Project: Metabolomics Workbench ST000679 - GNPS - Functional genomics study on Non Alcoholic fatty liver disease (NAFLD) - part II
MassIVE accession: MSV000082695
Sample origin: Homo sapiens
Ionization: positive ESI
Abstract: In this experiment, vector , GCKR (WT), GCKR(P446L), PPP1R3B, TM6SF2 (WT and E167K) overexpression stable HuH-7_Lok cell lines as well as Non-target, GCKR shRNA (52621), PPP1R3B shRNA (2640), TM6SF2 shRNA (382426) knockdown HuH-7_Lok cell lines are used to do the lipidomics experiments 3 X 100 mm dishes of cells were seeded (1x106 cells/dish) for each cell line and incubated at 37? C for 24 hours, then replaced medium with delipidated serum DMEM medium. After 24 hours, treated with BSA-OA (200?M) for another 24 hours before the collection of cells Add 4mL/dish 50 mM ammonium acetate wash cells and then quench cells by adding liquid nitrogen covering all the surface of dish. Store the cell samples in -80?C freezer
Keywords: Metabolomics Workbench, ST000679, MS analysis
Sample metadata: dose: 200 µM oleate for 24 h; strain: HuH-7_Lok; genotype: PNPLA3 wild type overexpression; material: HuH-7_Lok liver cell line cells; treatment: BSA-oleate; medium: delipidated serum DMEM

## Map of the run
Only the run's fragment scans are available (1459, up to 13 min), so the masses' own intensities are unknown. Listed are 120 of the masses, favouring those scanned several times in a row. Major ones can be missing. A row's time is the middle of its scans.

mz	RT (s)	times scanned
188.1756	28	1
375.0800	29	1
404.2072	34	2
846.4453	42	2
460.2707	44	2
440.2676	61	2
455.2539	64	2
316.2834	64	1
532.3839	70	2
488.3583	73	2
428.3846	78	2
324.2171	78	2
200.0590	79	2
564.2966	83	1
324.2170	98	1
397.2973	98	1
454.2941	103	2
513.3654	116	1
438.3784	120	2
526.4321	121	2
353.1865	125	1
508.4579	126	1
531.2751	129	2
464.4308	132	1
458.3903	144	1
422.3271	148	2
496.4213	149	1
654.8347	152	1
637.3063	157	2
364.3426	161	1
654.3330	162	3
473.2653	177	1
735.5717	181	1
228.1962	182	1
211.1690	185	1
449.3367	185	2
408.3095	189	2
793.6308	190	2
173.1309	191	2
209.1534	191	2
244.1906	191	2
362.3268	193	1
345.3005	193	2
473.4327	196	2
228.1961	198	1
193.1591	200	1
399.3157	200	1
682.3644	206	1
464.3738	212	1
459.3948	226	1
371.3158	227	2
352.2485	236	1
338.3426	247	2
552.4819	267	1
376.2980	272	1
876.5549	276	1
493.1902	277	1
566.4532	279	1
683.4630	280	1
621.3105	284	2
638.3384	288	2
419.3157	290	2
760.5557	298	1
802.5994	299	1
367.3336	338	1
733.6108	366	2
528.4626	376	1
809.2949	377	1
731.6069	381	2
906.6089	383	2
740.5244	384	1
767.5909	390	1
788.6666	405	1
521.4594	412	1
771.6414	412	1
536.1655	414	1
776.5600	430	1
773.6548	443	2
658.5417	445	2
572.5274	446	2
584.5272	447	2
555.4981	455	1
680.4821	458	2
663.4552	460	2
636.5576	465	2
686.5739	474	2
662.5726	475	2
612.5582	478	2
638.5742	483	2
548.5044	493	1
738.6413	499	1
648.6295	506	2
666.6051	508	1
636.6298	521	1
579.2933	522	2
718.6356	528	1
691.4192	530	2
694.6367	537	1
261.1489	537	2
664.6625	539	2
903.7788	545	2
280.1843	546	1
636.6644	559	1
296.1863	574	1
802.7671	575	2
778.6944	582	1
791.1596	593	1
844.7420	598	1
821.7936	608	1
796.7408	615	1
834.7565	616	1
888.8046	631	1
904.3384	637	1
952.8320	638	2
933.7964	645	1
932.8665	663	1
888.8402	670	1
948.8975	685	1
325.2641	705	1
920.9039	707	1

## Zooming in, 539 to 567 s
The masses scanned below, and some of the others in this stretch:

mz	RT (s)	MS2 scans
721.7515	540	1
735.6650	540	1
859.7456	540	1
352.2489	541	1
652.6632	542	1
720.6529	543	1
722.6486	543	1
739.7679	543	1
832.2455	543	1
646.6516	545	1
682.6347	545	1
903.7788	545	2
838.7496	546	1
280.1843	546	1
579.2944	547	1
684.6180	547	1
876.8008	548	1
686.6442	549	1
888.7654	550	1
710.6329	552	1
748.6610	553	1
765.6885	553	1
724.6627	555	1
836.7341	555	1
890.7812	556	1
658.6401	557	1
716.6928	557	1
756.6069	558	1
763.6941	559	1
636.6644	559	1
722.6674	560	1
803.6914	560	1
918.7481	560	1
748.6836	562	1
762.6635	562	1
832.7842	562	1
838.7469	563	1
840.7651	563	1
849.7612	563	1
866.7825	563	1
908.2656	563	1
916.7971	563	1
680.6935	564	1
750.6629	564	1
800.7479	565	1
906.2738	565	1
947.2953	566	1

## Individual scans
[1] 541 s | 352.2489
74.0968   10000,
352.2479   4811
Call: Ion formula C20H34NO4+; adduct and structure open. This scan alone may not settle the call. (p = 0.93).
Peaks: 74.0968: C4H12N+; 352.2479: C20H34NO4+ (precursor)

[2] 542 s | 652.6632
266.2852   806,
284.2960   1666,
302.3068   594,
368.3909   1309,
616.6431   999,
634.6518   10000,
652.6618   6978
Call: Cer 42:0;O2, C42H85NO3, [M+H]+ (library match). Sum composition; the individual chains are not resolved.
Peaks: 266.2852: C18H36N+; 284.2960: C18H38NO+; 302.3068: C18H40NO2+; 368.3909: C24H50NO+; 634.6518: C42H84NO2+ (H2O lost); 652.6618: C42H86NO3+ (precursor)

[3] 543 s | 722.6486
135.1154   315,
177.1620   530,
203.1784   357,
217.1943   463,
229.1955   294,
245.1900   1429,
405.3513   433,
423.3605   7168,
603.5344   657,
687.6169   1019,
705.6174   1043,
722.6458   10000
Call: Ion formula probably C45H86NO5+. What was isolated is the M+2 isotope of that ion.

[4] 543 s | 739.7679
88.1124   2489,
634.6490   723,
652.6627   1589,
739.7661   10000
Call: Small ions: 88.1124 C5H14N+. Formula candidates: C47H99N2O3+ 0.19. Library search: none.

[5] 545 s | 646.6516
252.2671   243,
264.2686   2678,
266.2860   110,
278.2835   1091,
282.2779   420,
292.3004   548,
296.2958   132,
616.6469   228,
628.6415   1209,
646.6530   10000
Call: Ion formula C43H84NO2+; adduct and structure open. (p = 0.99). Likely class: Sphingolipids.
Peaks: 264.2686: C18H34N+; 278.2835: C19H36N+; 282.2779: C18H36NO+; 292.3004: C20H38N+; 296.2958: C19H38NO+; 628.6415: C43H82NO+ (H2O lost); 646.6530: C43H84NO2+ (precursor)

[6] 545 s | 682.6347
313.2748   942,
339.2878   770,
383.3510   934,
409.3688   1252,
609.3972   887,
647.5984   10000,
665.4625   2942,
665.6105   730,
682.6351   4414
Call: Ion formula probably C42H84NO5+.
Peaks: 313.2748: C19H37O3+; 339.2878: C21H39O3+; 383.3510: C24H47O3+; 409.3688: C26H49O3+; 647.5984: C42H79O4+ (H2O + NH3 lost); 665.6105: C42H81O5+ (NH3 lost); 682.6351: C42H84NO5+ (precursor)

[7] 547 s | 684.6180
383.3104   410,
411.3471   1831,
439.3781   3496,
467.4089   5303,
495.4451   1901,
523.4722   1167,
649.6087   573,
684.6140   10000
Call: Level 3: TG 38:0 | C41H78O6 | [M+NH4]+.
Peaks: 411.3471: C25H47O4+; 439.3781: C27H51O4+; 467.4089: C29H55O4+; 523.4722: C33H63O4+; 684.6140: C41H82NO6+ (precursor)

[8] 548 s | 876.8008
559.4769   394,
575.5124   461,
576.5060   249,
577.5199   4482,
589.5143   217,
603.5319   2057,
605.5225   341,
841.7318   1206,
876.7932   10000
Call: [M+NH4]+ of TG 52:2, C55H102O6 (rule-based lipid annotation). Only the total of carbons and double bonds is known.
Peaks: 577.5199: C37H69O4+; 603.5319: C39H71O4+; 876.7932: C55H106NO6+ (precursor)

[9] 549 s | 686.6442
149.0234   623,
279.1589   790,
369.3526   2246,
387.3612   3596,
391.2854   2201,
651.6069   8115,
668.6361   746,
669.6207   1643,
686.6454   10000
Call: Ion formula C43H85NNaO3+; adduct and structure open. This ion alone may not settle the call. (p = 0.97).
Peaks: 369.3526: C27H45+; 387.3612: C25H48NaO+; 686.6454: C43H85NNaO3+ (precursor)

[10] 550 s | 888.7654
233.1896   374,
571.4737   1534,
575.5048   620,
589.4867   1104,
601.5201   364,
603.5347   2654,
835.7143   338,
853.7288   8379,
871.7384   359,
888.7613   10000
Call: C55H102NO7+; most likely C55H98O7 as [M+NH4]+. No structure assigned. (p = 0.94). Likely class: Glycerolipids.
Peaks: 233.1896: C16H25O+; 571.4737: C37H63O4+; 575.5048: C37H67O4+; 601.5201: C39H69O4+; 603.5347: C39H71O4+; 835.7143: C55H95O5+ (2 H2O + NH3 lost); 853.7288: C55H97O6+ (H2O + NH3 lost); 871.7384: C55H99O7+ (NH3 lost); 888.7613: C55H102NO7+ (precursor)

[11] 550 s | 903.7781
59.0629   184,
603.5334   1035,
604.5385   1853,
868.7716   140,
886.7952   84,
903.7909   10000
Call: Ion formula probably C55H103N2O7+. This ion alone may not settle the call. (p = 0.80)

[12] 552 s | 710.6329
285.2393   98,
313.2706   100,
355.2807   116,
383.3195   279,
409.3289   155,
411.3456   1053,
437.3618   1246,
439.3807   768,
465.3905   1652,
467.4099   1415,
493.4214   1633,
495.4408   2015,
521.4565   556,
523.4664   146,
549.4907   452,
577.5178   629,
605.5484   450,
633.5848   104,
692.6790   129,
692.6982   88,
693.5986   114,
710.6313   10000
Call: [M+NH4]+ of TG 40:1, C43H80O6 (rule-based lipid annotation). Sum composition; the individual chains are not resolved.
Peaks: 383.3195: C26H41NO+•; 411.3456: C25H47O4+; 437.3618: C27H49O4+; 439.3807: C27H51O4+; 467.4099: C29H55O4+; 495.4408: C31H59O4+; 521.4565: C33H61O4+; 549.4907: C35H65O4+; 577.5178: C37H69O4+; 605.5484: C39H73O4+; 633.5848: C41H77O4+ (C2H7NO2 lost); 710.6313: C43H84NO6+ (precursor)

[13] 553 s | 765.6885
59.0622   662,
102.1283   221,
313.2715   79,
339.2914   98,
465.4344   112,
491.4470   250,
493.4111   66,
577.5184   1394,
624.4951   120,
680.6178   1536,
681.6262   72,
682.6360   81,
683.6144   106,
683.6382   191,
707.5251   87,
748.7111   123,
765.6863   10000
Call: Ion formula probably C50H89N2O3+. This ion alone may not settle the call. (p = 0.56).
Peaks: 102.1283: C6H16N+; 491.4470: C32H59O3+; 680.6178: C45H80N2O2+•; 681.6262: C45H81N2O2+ (C5H8O lost); 683.6144: C49H79O+; 683.6382: C49H81N+•; 765.6863: C50H89N2O3+ (precursor)

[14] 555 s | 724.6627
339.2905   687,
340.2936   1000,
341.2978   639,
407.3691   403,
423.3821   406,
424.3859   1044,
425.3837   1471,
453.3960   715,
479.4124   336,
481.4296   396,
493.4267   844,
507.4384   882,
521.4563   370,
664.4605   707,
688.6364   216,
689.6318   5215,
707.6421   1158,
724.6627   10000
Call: Ion formula probably C48H86NO3+. This ion alone may not settle the call.

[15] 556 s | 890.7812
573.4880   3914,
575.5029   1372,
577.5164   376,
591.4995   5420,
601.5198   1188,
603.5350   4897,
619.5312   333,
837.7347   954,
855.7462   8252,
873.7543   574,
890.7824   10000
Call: Ion formula probably C55H104NO7+.
Peaks: 573.4880: C37H65O4+; 575.5029: C37H67O4+; 577.5164: C37H69O4+; 591.4995: C37H67O5+; 601.5198: C39H69O4+; 603.5350: C39H71O4+; 619.5312: C39H71O5+; 837.7347: C55H97O5+ (2 H2O + NH3 lost); 855.7462: C55H99O6+ (H2O + NH3 lost); 873.7543: C55H101O7+ (NH3 lost); 890.7824: C55H104NO7+ (precursor)

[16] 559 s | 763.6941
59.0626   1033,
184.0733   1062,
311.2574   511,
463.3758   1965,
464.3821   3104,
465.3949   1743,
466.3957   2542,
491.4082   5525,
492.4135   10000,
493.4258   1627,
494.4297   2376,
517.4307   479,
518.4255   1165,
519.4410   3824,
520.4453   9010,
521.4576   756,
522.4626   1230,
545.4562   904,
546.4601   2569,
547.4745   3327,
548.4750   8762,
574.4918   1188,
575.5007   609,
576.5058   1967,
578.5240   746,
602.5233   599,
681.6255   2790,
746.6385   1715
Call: Ion formula C47H91N2O5+; adduct and structure open. This ion alone may not settle the call.

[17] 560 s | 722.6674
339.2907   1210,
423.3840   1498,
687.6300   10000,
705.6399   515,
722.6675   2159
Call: C45H88NO5+; most likely C45H84O5 as [M+NH4]+. No structure assigned. (p = 0.99). Likely class: Glycerolipids.
Peaks: 339.2907: C21H39O3+; 423.3840: C27H51O3+; 687.6300: C45H83O4+ (H2O + NH3 lost); 705.6399: C45H85O5+ (NH3 lost); 722.6675: C45H88NO5+ (precursor)

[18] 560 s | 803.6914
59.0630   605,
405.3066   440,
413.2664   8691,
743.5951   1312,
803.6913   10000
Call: Ion formula probably C49H91N2O6+. This ion alone may not settle the call. (p = 0.81)

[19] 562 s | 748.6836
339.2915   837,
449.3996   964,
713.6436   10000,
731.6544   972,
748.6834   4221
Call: C47H90NO5+; most likely C47H86O5 as [M+NH4]+. No structure assigned. (p = 0.98).
Peaks: 449.3996: C29H53O3+; 713.6436: C47H85O4+ (H2O + NH3 lost); 731.6544: C47H87O5+ (NH3 lost); 748.6834: C47H90NO5+ (precursor)

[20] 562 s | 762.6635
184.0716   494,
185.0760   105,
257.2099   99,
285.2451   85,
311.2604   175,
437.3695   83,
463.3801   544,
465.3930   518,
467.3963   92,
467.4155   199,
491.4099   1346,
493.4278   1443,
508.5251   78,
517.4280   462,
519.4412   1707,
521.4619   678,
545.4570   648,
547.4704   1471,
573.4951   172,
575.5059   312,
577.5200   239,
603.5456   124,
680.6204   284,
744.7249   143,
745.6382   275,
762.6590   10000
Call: Lipid: TG 44:3 (C47H84O6, [M+NH4]+).
Peaks: 257.2099: C15H29O3+; 311.2604: C22H33N+•; 463.3801: C29H51O4+; 465.3930: C29H53O4+; 491.4099: C31H55O4+; 493.4278: C31H57O4+; 517.4280: C33H57O4+; 519.4412: C33H59O4+; 545.4570: C35H61O4+; 547.4704: C35H63O4+; 575.5059: C37H67O4+; 577.5200: C37H69O4+; 680.6204: C42H82NO5+ (C5H6O lost); 745.6382: C47H85O6+ (NH3 lost); 762.6590: C47H88NO6+ (precursor)

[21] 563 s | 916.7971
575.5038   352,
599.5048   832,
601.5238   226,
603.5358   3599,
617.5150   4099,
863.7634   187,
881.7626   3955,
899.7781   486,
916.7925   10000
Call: Ion formula C57H106NO7+; adduct and structure open. (p = 1.00). Likely class: Glycerolipids.
Peaks: 575.5038: C37H67O4+; 599.5048: C39H67O4+; 603.5358: C39H71O4+; 617.5150: C39H69O5+; 881.7626: C57H101O6+ (H2O + NH3 lost); 916.7925: C57H106NO7+ (precursor)

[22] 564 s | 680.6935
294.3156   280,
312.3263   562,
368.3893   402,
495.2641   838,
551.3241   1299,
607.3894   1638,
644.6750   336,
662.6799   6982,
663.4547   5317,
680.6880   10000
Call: C44H90NO3+; most likely C44H89NO3 as [M+H]+. No structure assigned.

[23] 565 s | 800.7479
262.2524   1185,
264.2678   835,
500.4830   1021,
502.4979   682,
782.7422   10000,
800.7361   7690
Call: C52H98NO4+; most likely C52H97NO4 as [M+H]+. No structure assigned. (p = 0.87).
Peaks: 262.2524: C18H32N+; 264.2678: C18H34N+; 500.4830: C34H62NO+; 502.4979: C34H64NO+; 782.7422: C52H96NO3+ (H2O lost)
Chance of each structure for C52H97NO4 [M+H]+: CCCCCC=CCC=CCCCCCCCC(=O)OCC(NC(=O)CCCCCCCCCCCCCCC)C(O)C=CCCCCCCCCCCCCC (in silico): 8%; CCCCCC=CCC=CCCCCCCCC(=O)NC(COC(=O)CCCCCCCCCCCCCCC)C(O)C=CCCCCCCCCCCCCC (in silico): 3%; something else: 89%

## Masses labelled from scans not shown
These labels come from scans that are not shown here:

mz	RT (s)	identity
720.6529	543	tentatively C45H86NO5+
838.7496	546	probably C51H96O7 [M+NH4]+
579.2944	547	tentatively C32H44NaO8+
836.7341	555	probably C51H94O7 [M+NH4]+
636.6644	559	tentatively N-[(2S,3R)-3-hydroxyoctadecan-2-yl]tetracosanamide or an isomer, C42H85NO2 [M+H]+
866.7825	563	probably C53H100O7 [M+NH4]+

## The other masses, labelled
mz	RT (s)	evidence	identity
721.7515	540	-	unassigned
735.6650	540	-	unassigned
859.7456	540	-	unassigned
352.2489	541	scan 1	probably C20H34NO4+
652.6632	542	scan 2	putatively Cer 42:0;O2, C42H85NO3 [M+H]+
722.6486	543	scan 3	perhaps an isotope peak of C45H86NO5+
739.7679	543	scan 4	unassigned
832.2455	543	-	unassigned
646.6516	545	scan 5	C43H84NO2+
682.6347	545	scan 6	tentatively C42H84NO5+
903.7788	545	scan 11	tentatively C55H103N2O7+
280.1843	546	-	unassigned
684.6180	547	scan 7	TG 38:0, C41H78O6 [M+NH4]+
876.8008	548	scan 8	TG 52:2, C55H102O6 [M+NH4]+
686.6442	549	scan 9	probably C43H85NNaO3+
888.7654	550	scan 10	probably C55H98O7 [M+NH4]+
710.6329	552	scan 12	TG 40:1, C43H80O6 [M+NH4]+
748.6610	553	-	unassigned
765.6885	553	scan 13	tentatively C50H89N2O3+
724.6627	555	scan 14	tentatively C48H86NO3+
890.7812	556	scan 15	tentatively C55H104NO7+
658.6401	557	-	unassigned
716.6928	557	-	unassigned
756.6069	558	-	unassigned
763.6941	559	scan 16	probably C47H91N2O5+
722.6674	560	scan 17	probably C45H84O5 [M+NH4]+
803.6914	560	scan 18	tentatively C49H91N2O6+
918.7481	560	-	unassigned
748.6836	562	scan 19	probably C47H86O5 [M+NH4]+
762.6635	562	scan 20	TG 44:3, C47H84O6 [M+NH4]+
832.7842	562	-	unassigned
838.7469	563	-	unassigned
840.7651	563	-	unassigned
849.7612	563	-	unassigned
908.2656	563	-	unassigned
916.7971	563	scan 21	C57H106NO7+
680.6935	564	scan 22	probably C44H89NO3 [M+H]+
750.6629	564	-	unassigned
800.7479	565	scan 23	probably C52H97NO4 [M+H]+
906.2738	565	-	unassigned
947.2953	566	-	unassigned